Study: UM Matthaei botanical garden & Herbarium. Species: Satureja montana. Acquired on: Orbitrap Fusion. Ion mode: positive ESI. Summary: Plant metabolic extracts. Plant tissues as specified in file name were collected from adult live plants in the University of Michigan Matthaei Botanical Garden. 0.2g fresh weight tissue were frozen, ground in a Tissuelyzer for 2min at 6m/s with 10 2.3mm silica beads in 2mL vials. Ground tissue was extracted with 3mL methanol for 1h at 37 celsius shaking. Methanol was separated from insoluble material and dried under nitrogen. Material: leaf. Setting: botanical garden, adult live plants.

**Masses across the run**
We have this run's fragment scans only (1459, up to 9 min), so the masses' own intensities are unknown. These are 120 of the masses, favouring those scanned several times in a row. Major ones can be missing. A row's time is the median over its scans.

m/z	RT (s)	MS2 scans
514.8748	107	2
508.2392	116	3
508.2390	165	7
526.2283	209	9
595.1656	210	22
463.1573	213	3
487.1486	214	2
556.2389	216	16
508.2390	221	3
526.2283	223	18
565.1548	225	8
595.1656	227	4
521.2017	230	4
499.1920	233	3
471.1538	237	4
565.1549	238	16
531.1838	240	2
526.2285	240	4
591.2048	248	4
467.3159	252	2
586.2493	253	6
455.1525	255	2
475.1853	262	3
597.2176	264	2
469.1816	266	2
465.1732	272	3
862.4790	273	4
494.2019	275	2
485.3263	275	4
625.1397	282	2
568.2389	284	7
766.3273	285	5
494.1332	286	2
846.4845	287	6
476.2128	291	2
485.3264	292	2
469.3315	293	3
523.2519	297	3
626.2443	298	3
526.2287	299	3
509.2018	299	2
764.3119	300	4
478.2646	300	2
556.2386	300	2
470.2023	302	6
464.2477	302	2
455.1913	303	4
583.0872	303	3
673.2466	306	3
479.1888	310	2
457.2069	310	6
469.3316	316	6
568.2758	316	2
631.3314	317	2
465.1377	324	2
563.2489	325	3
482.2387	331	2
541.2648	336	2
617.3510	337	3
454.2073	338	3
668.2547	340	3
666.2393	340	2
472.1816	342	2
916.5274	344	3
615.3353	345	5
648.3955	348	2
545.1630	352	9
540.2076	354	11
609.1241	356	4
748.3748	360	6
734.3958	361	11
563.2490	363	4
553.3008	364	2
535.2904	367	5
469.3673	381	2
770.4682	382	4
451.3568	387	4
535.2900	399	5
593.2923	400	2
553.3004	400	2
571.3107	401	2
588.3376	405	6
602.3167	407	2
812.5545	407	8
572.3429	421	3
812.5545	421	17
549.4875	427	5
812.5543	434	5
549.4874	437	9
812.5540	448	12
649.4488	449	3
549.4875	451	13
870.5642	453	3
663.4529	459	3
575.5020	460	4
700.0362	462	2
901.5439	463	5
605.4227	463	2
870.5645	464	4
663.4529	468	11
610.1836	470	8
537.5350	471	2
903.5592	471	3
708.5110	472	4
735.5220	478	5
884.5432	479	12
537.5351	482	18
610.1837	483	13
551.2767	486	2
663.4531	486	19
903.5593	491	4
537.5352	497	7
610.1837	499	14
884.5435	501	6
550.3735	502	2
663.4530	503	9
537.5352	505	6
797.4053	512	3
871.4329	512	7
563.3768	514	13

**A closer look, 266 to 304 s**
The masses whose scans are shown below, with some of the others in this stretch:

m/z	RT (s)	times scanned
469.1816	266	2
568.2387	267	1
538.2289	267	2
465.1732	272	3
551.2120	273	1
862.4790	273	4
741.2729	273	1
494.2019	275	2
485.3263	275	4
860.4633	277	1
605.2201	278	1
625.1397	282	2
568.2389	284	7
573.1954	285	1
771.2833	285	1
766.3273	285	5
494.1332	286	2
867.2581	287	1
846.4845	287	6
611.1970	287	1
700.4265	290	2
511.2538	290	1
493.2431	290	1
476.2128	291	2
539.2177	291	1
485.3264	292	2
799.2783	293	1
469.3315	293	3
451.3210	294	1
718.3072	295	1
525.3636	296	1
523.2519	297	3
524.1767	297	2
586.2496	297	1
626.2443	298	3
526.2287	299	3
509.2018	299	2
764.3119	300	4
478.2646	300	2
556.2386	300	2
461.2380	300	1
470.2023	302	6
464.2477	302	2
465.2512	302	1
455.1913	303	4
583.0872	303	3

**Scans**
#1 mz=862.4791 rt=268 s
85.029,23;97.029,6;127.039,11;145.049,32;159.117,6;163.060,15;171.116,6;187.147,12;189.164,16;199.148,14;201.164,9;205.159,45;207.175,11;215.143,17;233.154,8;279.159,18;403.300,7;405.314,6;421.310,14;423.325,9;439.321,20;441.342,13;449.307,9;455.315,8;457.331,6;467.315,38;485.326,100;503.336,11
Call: [M+NH4]+ of C42H68O17; a weak lead is CC1(C)CCC2(C(=O)O)C(O)CC3(C)C(=CCC4C5(C)CC(O)C(OC6OC(CO)C(O)C(O)C6OC6OC(CO)C(O)C(O)C6O)C(CO)(CO)C5CCC43C)C2C1 or something close to it. (p = 0.52).
Annotated peaks: 85.029 C4H5O2+ | 97.029 C5H5O2+ | 127.039 C6H7O3+ | 145.049 C6H9O4+ | 159.117 C12H15+ | 163.060 C6H11O5+ | 171.116 C13H15+ | 189.164 C14H21+ | 199.148 C15H19+ | 201.164 C15H21+ | 205.159 C14H21O+ | 207.175 C14H23O+ | 215.143 C15H19O+ | 233.154 C15H21O2+ | 279.159 C16H23O4+ | 403.300 C29H39O+ | 405.314 C29H41O+ | 421.310 C29H41O2+ | 423.325 C29H43O2+ | 439.321 C29H43O3+ | 449.307 C30H41O3+ | 455.315 C29H43O4+ | 457.331 C29H45O4+ | 467.315 C30H43O4+ | 485.326 C30H45O5+ | 503.336 C30H47O6+
Candidates for C42H68O17 [M+NH4]+, with the chance of each: CC1(C)CCC2(C(=O)O)C(O)CC3(C)C(=CCC4C5(C)CC(O)C(OC6OC(CO)C(O)C(O)C6OC6OC(CO)C(O)C(O)C6O)C(CO)(CO)C5CCC43C)C2C1 (18%) | not listed (82%)

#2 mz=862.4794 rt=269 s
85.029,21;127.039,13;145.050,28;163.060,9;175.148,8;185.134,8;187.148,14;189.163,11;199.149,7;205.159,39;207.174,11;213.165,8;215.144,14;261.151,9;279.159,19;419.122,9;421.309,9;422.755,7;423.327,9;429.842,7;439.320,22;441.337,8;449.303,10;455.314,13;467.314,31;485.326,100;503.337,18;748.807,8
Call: [M+NH4]+ of C42H68O17; a weak lead is CC1(C)CCC2(C(=O)O)C(O)CC3(C)C(=CCC4C5(C)CC(O)C(OC6OC(CO)C(O)C(O)C6OC6OC(CO)C(O)C(O)C6O)C(CO)(CO)C5CCC43C)C2C1 or something close to it. (p = 0.52).
Annotated peaks: 85.029 C4H5O2+ | 127.039 C6H7O3+ | 145.050 C6H9O4+ | 163.060 C6H11O5+ | 175.148 C13H19+ | 187.148 C14H19+ | 199.149 C15H19+ | 205.159 C14H21O+ | 207.174 C14H23O+ | 213.165 C16H21+ | 215.144 C15H19O+ | 279.159 C16H23O4+ | 421.309 C29H41O2+ | 423.327 C29H43O2+ | 439.320 C29H43O3+ | 441.337 C29H45O3+ | 449.303 C30H41O3+ | 455.314 C29H43O4+ | 485.326 C30H45O5+ | 503.337 C30H47O6+
Candidates for C42H68O17 [M+NH4]+, with the chance of each: CC1(C)CCC2(C(=O)O)C(O)CC3(C)C(=CCC4C5(C)CC(O)C(OC6OC(CO)C(O)C(O)C6OC6OC(CO)C(O)C(O)C6O)C(CO)(CO)C5CCC43C)C2C1 (18%) | not listed (82%)

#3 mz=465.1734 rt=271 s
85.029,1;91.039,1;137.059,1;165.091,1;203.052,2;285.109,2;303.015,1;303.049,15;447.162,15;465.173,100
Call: Ion C21H30NaO10+, likely [M+Na]+ of C21H30O10; structure open. This scan alone may not settle the call. (p = 0.90).
Annotated peaks: 85.029 C4H5O2+ | 91.039 C3H7O3+ | 165.091 C10H13O2+ | 203.052 C6H12NaO6+ | 285.109 C15H18NaO4+ | 447.162 C21H28NaO9+ loss of H2O | 465.173 C21H30NaO10+ precursor

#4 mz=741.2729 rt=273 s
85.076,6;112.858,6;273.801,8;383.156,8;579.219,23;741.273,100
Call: Ion C36H46NaO15+, likely [M+Na]+ of C36H46O15; structure open. This ion alone may not settle the call. (p = 0.88).
Annotated peaks: 383.156 C15H27O11+ | 579.219 C30H36NaO10+ | 741.273 C36H46NaO15+ precursor

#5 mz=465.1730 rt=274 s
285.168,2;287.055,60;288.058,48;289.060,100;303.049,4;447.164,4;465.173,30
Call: Composition C21H30NaO10+; not identified further. This scan alone may not settle the call.

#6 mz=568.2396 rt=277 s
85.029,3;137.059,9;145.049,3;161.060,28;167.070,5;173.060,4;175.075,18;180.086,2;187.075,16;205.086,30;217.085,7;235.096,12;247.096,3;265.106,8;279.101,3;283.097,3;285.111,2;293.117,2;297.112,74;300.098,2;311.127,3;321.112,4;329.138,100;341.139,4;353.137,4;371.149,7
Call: Ion C27H38NO12+, likely [M+NH4]+ of C27H34O12; structure open. (p = 0.96).
Annotated peaks: 137.059 C8H9O2+ | 161.060 C10H9O2+ | 167.070 C9H11O3+ | 173.060 C11H9O2+ | 175.075 C11H11O2+ | 187.075 C12H11O2+ | 205.086 C12H13O3+ | 217.085 C13H13O3+ | 235.096 C13H15O4+ | 297.112 C18H17O4+ | 329.138 C19H21O5+ | 341.139 C20H21O5+ | 371.149 C21H23O6+

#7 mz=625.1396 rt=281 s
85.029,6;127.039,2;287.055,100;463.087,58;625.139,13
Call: [M+H]+ of C27H28O17; a weak lead is Luteolin 7-glucuronide-3'-glucoside, O=C(O)C1OC(Oc2cc(O)c3c(=O)cc(-c4ccc(O)c(OC5OC(CO)C(O)C(O)C5O)c4)oc3c2)C(O)C(O)C1O or something close to it. (p = 0.53).
Annotated peaks: 85.029 C4H5O2+ | 287.055 C15H11O6+ | 463.087 C21H19O12+ | 625.139 C27H29O17+ precursor
Candidates for C27H28O17 [M+H]+, with the chance of each: Luteolin 7-glucuronide-3'-glucoside, O=C(O)C1OC(Oc2cc(O)c3c(=O)cc(-c4ccc(O)c(OC5OC(CO)C(O)C(O)C5O)c4)oc3c2)C(O)C(O)C1O (8%) | Luteolin 4'-glucoside 7-galacturonide, O=C(O)C1OC(Oc2cc(O)c3c(=O)cc(-c4ccc(OC5OC(CO)C(O)C(O)C5O)c(O)c4)oc3c2)C(O)C(O)C1O (7%) | not listed (85%)

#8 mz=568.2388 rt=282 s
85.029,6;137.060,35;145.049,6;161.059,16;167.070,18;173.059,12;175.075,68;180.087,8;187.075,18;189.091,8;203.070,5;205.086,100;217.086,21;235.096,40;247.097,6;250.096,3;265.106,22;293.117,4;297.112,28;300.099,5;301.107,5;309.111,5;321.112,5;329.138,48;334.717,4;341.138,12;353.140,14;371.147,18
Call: [M+NH4]+ of C27H34O12; a weak lead is Isoeucommin A, COc1cc(C2OCC3C(c4cc(OC)c(O)c(OC)c4)OCC23)ccc1OC1OC(CO)C(O)C(O)C1O or something close to it. (p = 0.52).
Annotated peaks: 85.029 C4H5O2+ | 137.060 C8H9O2+ | 145.049 C6H9O4+ | 161.059 C10H9O2+ | 167.070 C9H11O3+ | 173.059 C11H9O2+ | 175.075 C11H11O2+ | 180.087 C6H14NO5+ | 187.075 C12H11O2+ | 189.091 C12H13O2+ | 203.070 C12H11O3+ | 205.086 C12H13O3+ | 217.086 C13H13O3+ | 235.096 C13H15O4+ | 247.097 C14H15O4+ | 265.106 C14H17O5+ | 297.112 C18H17O4+ | 301.107 C17H17O5+ | 309.111 C19H17O4+ | 329.138 C19H21O5+ | 341.138 C20H21O5+ | 371.147 C21H23O6+
Candidates for C27H34O12 [M+NH4]+, with the chance of each: Isoeucommin A, COc1cc(C2OCC3C(c4cc(OC)c(O)c(OC)c4)OCC23)ccc1OC1OC(CO)C(O)C(O)C1O (26%) | Eucommin A, COc1cc(C2OCC3C(c4cc(OC)c(OC5OC(CO)C(O)C(O)C5O)c(OC)c4)OCC23)ccc1O (11%) | not listed (63%)

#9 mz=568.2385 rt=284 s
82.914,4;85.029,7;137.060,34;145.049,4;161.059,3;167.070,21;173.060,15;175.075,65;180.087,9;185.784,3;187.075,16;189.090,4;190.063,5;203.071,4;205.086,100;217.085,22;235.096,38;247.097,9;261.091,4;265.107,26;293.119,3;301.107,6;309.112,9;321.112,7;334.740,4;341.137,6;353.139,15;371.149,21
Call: [M+NH4]+ of C27H34O12; a weak lead is Isoeucommin A, COc1cc(C2OCC3C(c4cc(OC)c(O)c(OC)c4)OCC23)ccc1OC1OC(CO)C(O)C(O)C1O or something close to it. (p = 0.52). Class: Lignan glycosides.
Annotated peaks: 85.029 C4H5O2+ | 137.060 C8H9O2+ | 167.070 C9H11O3+ | 173.060 C11H9O2+ | 175.075 C11H11O2+ | 180.087 C6H14NO5+ | 187.075 C12H11O2+ | 205.086 C12H13O3+ | 217.085 C13H13O3+ | 235.096 C13H15O4+ | 247.097 C14H15O4+ | 265.107 C14H17O5+ | 301.107 C17H17O5+ | 309.112 C19H17O4+ | 341.137 C20H21O5+ | 371.149 C21H23O6+
Candidates for C27H34O12 [M+NH4]+, with the chance of each: Isoeucommin A, COc1cc(C2OCC3C(c4cc(OC)c(O)c(OC)c4)OCC23)ccc1OC1OC(CO)C(O)C(O)C1O (26%) | Eucommin A, COc1cc(C2OCC3C(c4cc(OC)c(OC5OC(CO)C(O)C(O)C5O)c(OC)c4)OCC23)ccc1O (11%) | not listed (63%)

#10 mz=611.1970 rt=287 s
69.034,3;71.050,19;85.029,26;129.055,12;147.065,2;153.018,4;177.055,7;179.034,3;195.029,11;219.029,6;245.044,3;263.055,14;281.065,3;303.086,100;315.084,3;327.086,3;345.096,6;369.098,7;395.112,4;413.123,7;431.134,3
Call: [M+H]+ of C28H34O15: Neohesperidin, COc1ccc(C2CC(=O)c3c(O)cc(OC4OC(CO)C(O)C(O)C4OC4OC(C)C(O)C(O)C4O)cc3O2)cc1O, or an isomer much like it. (p = 1.00).
Annotated peaks: 71.050 C4H7O+ | 85.029 C4H5O2+ | 129.055 C6H9O3+ | 153.018 C7H5O4+ | 177.055 C10H9O3+ | 195.029 C9H7O5+ | 219.029 C11H7O5+ | 263.055 C13H11O6+ | 303.086 C16H15O6+ | 345.096 C18H17O7+ | 369.098 C20H17O7+ | 413.123 C22H21O8+

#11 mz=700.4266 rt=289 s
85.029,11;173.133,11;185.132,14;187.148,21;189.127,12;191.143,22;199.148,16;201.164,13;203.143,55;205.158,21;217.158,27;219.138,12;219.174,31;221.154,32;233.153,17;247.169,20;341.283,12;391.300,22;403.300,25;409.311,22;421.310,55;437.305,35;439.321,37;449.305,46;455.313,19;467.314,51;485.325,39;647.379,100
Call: Likely CC1(C)CCC2(C(=O)OC3OC(CO)C(O)C(O)C3O)CCC3(C)C(=CCC4C5(C)CC(O)C(O)C(C)(CO)C5C(O)CC43C)C2C1O or a close isomer (C36H58O12, [M+NH4]+). (p = 0.82).
Annotated peaks: 85.029 C4H5O2+ | 173.133 C13H17+ | 185.132 C14H17+ | 187.148 C14H19+ | 189.127 C13H17O+ | 191.143 C13H19O+ | 199.148 C15H19+ | 201.164 C15H21+ | 203.143 C14H19O+ | 205.158 C14H21O+ | 217.158 C15H21O+ | 219.138 C14H19O2+ | 219.174 C15H23O+ | 221.154 C14H21O2+ | 233.153 C15H21O2+ | 247.169 C16H23O2+ | 341.283 C24H37O+ | 647.379 C36H55O10+ loss of 2 H2O + NH3

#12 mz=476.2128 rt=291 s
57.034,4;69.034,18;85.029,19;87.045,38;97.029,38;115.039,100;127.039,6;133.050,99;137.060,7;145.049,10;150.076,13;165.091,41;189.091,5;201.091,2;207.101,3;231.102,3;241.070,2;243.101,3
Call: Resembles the [M+NH4]+ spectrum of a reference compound (CC(C)=CCc1cc(OC2OC(COC3OCC(O)(CO)C3O)C(O)C(O)C2O)ccc1O, m/z 490.2283); the precursor differs by -CH2. 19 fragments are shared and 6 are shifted. Likely C21H30O11, observed as [M+NH4]+. Reads as one CH2 fewer (demethylated form or lower homolog). The link is tentative.
Annotated peaks: 57.034 C3H5O+ | 69.034 C4H5O+ | 85.029 C4H5O2+ | 87.045 C4H7O2+ | 97.029 C5H5O2+ | 115.039 C5H7O3+ | 127.039 C6H7O3+ | 133.050 C5H9O4+ | 145.049 C6H9O4+ | 150.076 C5H12NO4+ | 165.091 C10H13O2+ | 189.091 C12H13O2+ | 207.101 C12H15O3+ | 231.102 C14H15O3+ | 241.070 C11H13O6+ | 243.101 C15H15O3+

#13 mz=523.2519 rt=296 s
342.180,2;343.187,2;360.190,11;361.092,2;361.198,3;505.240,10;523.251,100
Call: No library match. No formula scored well. Neutral losses: H2O to 505.240, C6H10O5 to 361.198, C6H12O6 to 343.187.

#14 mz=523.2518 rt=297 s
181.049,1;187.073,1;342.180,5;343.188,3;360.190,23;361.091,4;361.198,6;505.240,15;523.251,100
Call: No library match. No formula scored well. Neutral losses: H2O to 505.240, C6H10O5 to 361.198, C6H12O6 to 343.188.

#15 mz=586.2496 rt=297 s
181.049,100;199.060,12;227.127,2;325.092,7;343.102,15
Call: Ion C27H40NO13+, likely [M+NH4]+ of C27H36O13; structure open. (p = 0.99).
Annotated peaks: 181.049 C9H9O4+ | 199.060 C9H11O5+ | 325.092 C15H17O8+ | 343.102 C15H19O9+

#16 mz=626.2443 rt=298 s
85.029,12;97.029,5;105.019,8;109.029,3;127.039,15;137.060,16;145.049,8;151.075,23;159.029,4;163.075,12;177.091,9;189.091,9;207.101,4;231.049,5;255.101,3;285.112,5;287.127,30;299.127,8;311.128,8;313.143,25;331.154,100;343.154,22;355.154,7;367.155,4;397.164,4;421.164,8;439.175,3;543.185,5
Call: Ion C29H40NO14+, likely [M+NH4]+ of C29H36O14; structure open. (p = 0.95).
Annotated peaks: 85.029 C4H5O2+ | 97.029 C5H5O2+ | 105.019 C3H5O4+ | 127.039 C6H7O3+ | 137.060 C8H9O2+ | 145.049 C6H9O4+ | 151.075 C9H11O2+ | 163.075 C10H11O2+ | 177.091 C11H13O2+ | 189.091 C12H13O2+ | 207.101 C12H15O3+ | 231.049 C9H11O7+ | 285.112 C17H17O4+ | 287.127 C17H19O4+ | 299.127 C18H19O4+ | 311.128 C19H19O4+ | 313.143 C19H21O4+ | 331.154 C19H23O5+ | 343.154 C20H23O5+ | 355.154 C21H23O5+ | 397.164 C23H25O6+ | 543.185 C28H31O11+
Candidates for C29H36O14 [M+NH4]+, with the chance of each: COc1cc(C2Oc3c(OC)cc(CCCO)cc3C2COC2OC(COC(=O)CC(=O)O)C(O)C(O)C2O)ccc1O (in silico) (21%) | not listed (79%)

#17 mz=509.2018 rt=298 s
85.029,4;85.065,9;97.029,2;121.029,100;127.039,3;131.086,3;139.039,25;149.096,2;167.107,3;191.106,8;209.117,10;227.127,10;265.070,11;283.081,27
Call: Ion C25H33O11+, likely [M+H]+ of C25H32O11; structure open. (p = 0.87). Class: Fatty Acyls.
Annotated peaks: 85.029 C4H5O2+ | 85.065 C5H9O+ | 121.029 C7H5O2+ | 139.039 C7H7O3+ | 191.106 C12H15O2+ | 209.117 C12H17O3+ | 227.127 C12H19O4+ | 265.070 C13H13O6+ | 283.081 C13H15O7+
Candidates for C25H32O11 [M+H]+, with the chance of each: O=C(O)CC1CCC(=O)C1CC=CCCOC1OC(COC(=O)c2ccc(O)cc2)C(O)C(O)C1O (in silico) (17%) | not listed (83%)

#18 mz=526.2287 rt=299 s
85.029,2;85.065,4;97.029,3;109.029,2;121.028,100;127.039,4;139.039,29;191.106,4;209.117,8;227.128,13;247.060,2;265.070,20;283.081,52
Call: Appears at about the same time as scan 17, and together they fit one molecule, C25H32O11, as [M+H]+ there and [M+NH4]+ here. The ion is then C25H36NO11+.
Annotated peaks: 121.028 C7H5O2+ | 127.039 C6H7O3+ | 139.039 C7H7O3+ | 209.117 C12H17O3+ | 227.128 C12H19O4+ | 265.070 C13H13O6+ | 283.081 C13H15O7+
Candidates for C25H32O11 [M+NH4]+, with the chance of each: O=C(O)CC1CCC(=O)C1CC=CCCOC1OC(COC(=O)c2ccc(O)cc2)C(O)C(O)C1O (in silico) (19%) | not listed (81%)

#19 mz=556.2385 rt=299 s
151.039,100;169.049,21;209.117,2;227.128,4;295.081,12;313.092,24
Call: Ion C26H38NO12+, likely [M+NH4]+ of C26H34O12; structure open. (p = 0.98).
Annotated peaks: 151.039 C8H7O3+ | 169.049 C8H9O4+ | 295.081 C14H15O7+ | 313.092 C14H17O8+

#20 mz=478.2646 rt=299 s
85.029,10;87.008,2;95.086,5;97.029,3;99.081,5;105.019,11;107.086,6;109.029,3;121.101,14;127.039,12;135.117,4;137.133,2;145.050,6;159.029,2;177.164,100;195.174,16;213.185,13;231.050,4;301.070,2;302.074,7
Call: Ion C22H40NO10+, likely [M+NH4]+ of C22H36O10; structure open. (p = 0.99).
Annotated peaks: 85.029 C4H5O2+ | 95.086 C7H11+ | 99.081 C6H11O+ | 105.019 C3H5O4+ | 107.086 C8H11+ | 121.101 C9H13+ | 127.039 C6H7O3+ | 135.117 C10H15+ | 145.050 C6H9O4+ | 177.164 C13H21+ | 195.174 C13H23O+ | 213.185 C13H25O2+ | 231.050 C9H11O7+

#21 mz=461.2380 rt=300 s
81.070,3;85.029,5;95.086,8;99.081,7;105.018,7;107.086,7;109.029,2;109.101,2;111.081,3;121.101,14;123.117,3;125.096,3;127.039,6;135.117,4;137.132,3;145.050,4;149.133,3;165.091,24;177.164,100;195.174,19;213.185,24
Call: Comes out with scan 20, and together they fit one molecule, C22H36O10, as [M+NH4]+ there and [M+H]+ here. That would make the ion C22H37O10+.
Annotated peaks: 85.029 C4H5O2+ | 95.086 C7H11+ | 99.081 C6H11O+ | 105.018 C3H5O4+ | 107.086 C8H11+ | 121.101 C9H13+ | 127.039 C6H7O3+ | 165.091 C10H13O2+ | 177.164 C13H21+ | 195.174 C13H23O+ | 213.185 C13H25O2+

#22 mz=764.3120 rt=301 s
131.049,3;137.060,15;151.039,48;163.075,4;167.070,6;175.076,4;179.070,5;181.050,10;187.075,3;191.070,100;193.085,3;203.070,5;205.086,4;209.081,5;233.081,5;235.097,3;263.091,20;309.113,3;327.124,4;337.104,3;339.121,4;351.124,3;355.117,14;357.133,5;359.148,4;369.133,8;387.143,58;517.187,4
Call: [M+NH4]+ of C37H46O16; a weak lead is COc1cc(C2OC(c3cc(OC)c(OC(CO)C(O)c4ccc(OC5OC(CO)C(O)C(O)C5O)c(OC)c4)c(OC)c3)C3COCC23)ccc1O or something close to it. (p = 0.52).
Annotated peaks: 137.060 C8H9O2+ | 151.039 C8H7O3+ | 167.070 C9H11O3+ | 179.070 C10H11O3+ | 181.050 C9H9O4+ | 191.070 C11H11O3+ | 203.070 C12H11O3+ | 205.086 C12H13O3+ | 209.081 C11H13O4+ | 233.081 C13H13O4+ | 263.091 C14H15O5+ | 327.124 C19H19O5+ | 355.117 C20H19O6+ | 357.133 C20H21O6+ | 369.133 C21H21O6+ | 387.143 C21H23O7+

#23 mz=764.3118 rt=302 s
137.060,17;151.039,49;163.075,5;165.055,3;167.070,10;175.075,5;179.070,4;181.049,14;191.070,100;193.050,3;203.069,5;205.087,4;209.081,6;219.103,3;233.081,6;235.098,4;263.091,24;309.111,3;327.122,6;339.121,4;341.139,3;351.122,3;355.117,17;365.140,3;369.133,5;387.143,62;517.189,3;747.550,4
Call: [M+NH4]+ of C37H46O16; a weak lead is COc1cc(C2OC(c3cc(OC)c(OC(CO)C(O)c4ccc(OC5OC(CO)C(O)C(O)C5O)c(OC)c4)c(OC)c3)C3COCC23)ccc1O or something close to it. (p = 0.52). Class: Lignan glycosides.
Annotated peaks: 137.060 C8H9O2+ | 151.039 C8H7O3+ | 163.075 C10H11O2+ | 167.070 C9H11O3+ | 175.075 C11H11O2+ | 181.049 C9H9O4+ | 191.070 C11H11O3+ | 203.069 C12H11O3+ | 205.087 C12H13O3+ | 209.081 C11H13O4+ | 233.081 C13H13O4+ | 263.091 C14H15O5+ | 327.122 C19H19O5+ | 339.121 C20H19O5+ | 355.117 C20H19O6+ | 369.133 C21H21O6+ | 387.143 C21H23O7+

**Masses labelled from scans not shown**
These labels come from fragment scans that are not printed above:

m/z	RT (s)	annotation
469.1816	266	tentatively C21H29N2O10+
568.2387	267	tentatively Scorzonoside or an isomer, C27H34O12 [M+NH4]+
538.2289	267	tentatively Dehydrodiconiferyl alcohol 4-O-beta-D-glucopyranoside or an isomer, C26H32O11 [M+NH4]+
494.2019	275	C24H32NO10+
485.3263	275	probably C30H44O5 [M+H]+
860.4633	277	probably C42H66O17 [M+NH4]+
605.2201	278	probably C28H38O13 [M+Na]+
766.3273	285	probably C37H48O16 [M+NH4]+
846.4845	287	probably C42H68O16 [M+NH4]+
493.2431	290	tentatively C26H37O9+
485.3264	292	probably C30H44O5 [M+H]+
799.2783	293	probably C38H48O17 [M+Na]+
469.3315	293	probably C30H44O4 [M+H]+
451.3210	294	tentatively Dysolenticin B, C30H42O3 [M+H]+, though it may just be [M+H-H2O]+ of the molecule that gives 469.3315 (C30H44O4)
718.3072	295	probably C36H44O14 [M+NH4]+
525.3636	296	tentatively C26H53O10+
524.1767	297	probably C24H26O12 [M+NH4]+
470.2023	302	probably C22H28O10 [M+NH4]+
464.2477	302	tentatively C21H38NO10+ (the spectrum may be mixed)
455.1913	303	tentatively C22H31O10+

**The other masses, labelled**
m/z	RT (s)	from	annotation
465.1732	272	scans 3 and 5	probably C21H30O10 [M+Na]+
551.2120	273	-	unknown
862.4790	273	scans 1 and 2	tentatively CC1(C)CCC2(C(=O)O)C(O)CC3(C)C(=CCC4C5(C)CC(O)C(OC6OC(CO)C(O)C(O)C6OC6OC(CO)C(O)C(O)C6O)C(CO)(CO)C5CCC43C)C2C1 or an isomer, C42H68O17 [M+NH4]+
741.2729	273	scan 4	probably C36H46O15 [M+Na]+
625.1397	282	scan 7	tentatively Luteolin 7-glucuronide-3'-glucoside or an isomer, C27H28O17 [M+H]+
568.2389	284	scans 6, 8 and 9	tentatively Isoeucommin A or an isomer, C27H34O12 [M+NH4]+
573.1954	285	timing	probably [M+Na]+ of the molecule that gives 568.2389 (tentatively Isoeucommin A or an isomer)
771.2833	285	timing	probably [M+Na]+ of the molecule that gives 766.3273 (C37H48O16)
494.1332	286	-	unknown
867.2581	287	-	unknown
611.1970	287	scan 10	Neohesperidin or an isomer, C28H34O15 [M+H]+
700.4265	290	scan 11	likely CC1(C)CCC2(C(=O)OC3OC(CO)C(O)C(O)C3O)CCC3(C)C(=CCC4C5(C)CC(O)C(O)C(C)(CO)C5C(O)CC43C)C2C1O or an isomer, C36H58O12 [M+NH4]+
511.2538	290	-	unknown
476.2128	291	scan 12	probably C21H30O11 [M+NH4]+
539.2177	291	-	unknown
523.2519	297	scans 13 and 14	unknown
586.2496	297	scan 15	probably C27H36O13 [M+NH4]+
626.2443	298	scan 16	probably C29H36O14 [M+NH4]+
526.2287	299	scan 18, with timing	probably [M+NH4]+ of the molecule that gives 509.2018 (C25H32O11)
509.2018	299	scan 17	probably C25H32O11 [M+H]+
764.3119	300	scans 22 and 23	tentatively COc1cc(C2OC(c3cc(OC)c(OC(CO)C(O)c4ccc(OC5OC(CO)C(O)C(O)C5O)c(OC)c4)c(OC)c3)C3COCC23)ccc1O or an isomer, C37H46O16 [M+NH4]+
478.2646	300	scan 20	probably C22H36O10 [M+NH4]+
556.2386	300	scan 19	probably C26H34O12 [M+NH4]+
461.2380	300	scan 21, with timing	probably [M+H]+ of the molecule that gives 478.2646 (C22H36O10)
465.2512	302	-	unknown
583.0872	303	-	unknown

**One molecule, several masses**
- At 284 s, 2 masses probably come from one molecule, tentatively Isoeucommin A or an isomer (C27H34O12): 568.2389 [M+NH4]+ and 573.1954 [M+Na]+.
- At 285 s, 2 masses probably come from one molecule, C37H48O16: 766.3273 [M+NH4]+ and 771.2833 [M+Na]+.
- At 299 s, 2 masses probably come from one molecule, C25H32O11: 509.2018 [M+H]+ and 526.2287 [M+NH4]+.
- At 300 s, 2 masses probably come from one molecule, C22H36O10: 478.2646 [M+NH4]+ and 461.2380 [M+H]+.